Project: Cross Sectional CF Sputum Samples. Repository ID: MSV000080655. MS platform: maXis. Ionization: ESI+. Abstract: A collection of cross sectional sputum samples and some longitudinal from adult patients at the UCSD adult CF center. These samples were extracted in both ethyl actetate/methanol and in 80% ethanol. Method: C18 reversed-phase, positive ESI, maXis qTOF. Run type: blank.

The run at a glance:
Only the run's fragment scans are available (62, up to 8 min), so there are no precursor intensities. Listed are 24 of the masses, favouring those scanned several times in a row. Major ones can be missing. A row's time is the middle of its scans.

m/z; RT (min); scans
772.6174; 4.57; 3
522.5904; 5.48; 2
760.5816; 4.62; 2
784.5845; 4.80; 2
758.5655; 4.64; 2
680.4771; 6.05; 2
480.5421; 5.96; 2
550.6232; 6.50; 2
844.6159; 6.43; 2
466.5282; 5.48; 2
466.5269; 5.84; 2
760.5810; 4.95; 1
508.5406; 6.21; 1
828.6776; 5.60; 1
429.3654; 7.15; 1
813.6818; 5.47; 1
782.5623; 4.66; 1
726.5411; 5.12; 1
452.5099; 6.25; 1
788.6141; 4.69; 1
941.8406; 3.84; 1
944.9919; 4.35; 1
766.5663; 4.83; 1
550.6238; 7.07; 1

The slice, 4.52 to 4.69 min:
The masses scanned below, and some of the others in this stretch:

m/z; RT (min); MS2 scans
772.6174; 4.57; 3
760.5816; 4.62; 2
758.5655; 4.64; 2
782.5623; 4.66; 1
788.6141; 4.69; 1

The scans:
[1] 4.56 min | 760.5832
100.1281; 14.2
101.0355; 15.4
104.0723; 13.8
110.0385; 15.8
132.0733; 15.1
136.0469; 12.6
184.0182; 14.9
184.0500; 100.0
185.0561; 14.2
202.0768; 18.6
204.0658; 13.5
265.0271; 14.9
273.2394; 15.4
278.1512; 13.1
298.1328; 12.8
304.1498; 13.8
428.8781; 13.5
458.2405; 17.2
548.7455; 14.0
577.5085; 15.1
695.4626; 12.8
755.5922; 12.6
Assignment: Best ion formula, uncertain: C42H83NO8P+. This scan alone may not settle the call.

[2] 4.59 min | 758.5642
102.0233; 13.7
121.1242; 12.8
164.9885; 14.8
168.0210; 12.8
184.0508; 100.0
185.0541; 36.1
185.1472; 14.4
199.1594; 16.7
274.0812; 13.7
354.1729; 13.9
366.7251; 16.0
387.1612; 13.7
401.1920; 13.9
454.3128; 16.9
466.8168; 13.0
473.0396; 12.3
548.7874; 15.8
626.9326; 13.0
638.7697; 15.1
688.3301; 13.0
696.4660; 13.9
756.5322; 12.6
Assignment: Best ion formula, uncertain: C42H81NO8P+. This scan alone may not settle the call.

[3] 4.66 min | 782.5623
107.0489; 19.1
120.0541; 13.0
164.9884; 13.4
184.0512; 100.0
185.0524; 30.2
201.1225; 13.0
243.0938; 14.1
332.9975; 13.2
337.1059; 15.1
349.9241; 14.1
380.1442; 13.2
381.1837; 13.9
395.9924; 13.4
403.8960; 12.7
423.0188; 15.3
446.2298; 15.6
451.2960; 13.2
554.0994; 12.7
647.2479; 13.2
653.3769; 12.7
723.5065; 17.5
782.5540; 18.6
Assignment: Best ion formula, uncertain: C42H82NNaO8P+. Another ion of the same compound would help confirm this.

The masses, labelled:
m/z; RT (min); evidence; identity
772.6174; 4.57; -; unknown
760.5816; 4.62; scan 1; tentatively C42H83NO8P+
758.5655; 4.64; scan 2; tentatively C42H81NO8P+
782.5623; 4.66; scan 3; tentatively C42H82NNaO8P+
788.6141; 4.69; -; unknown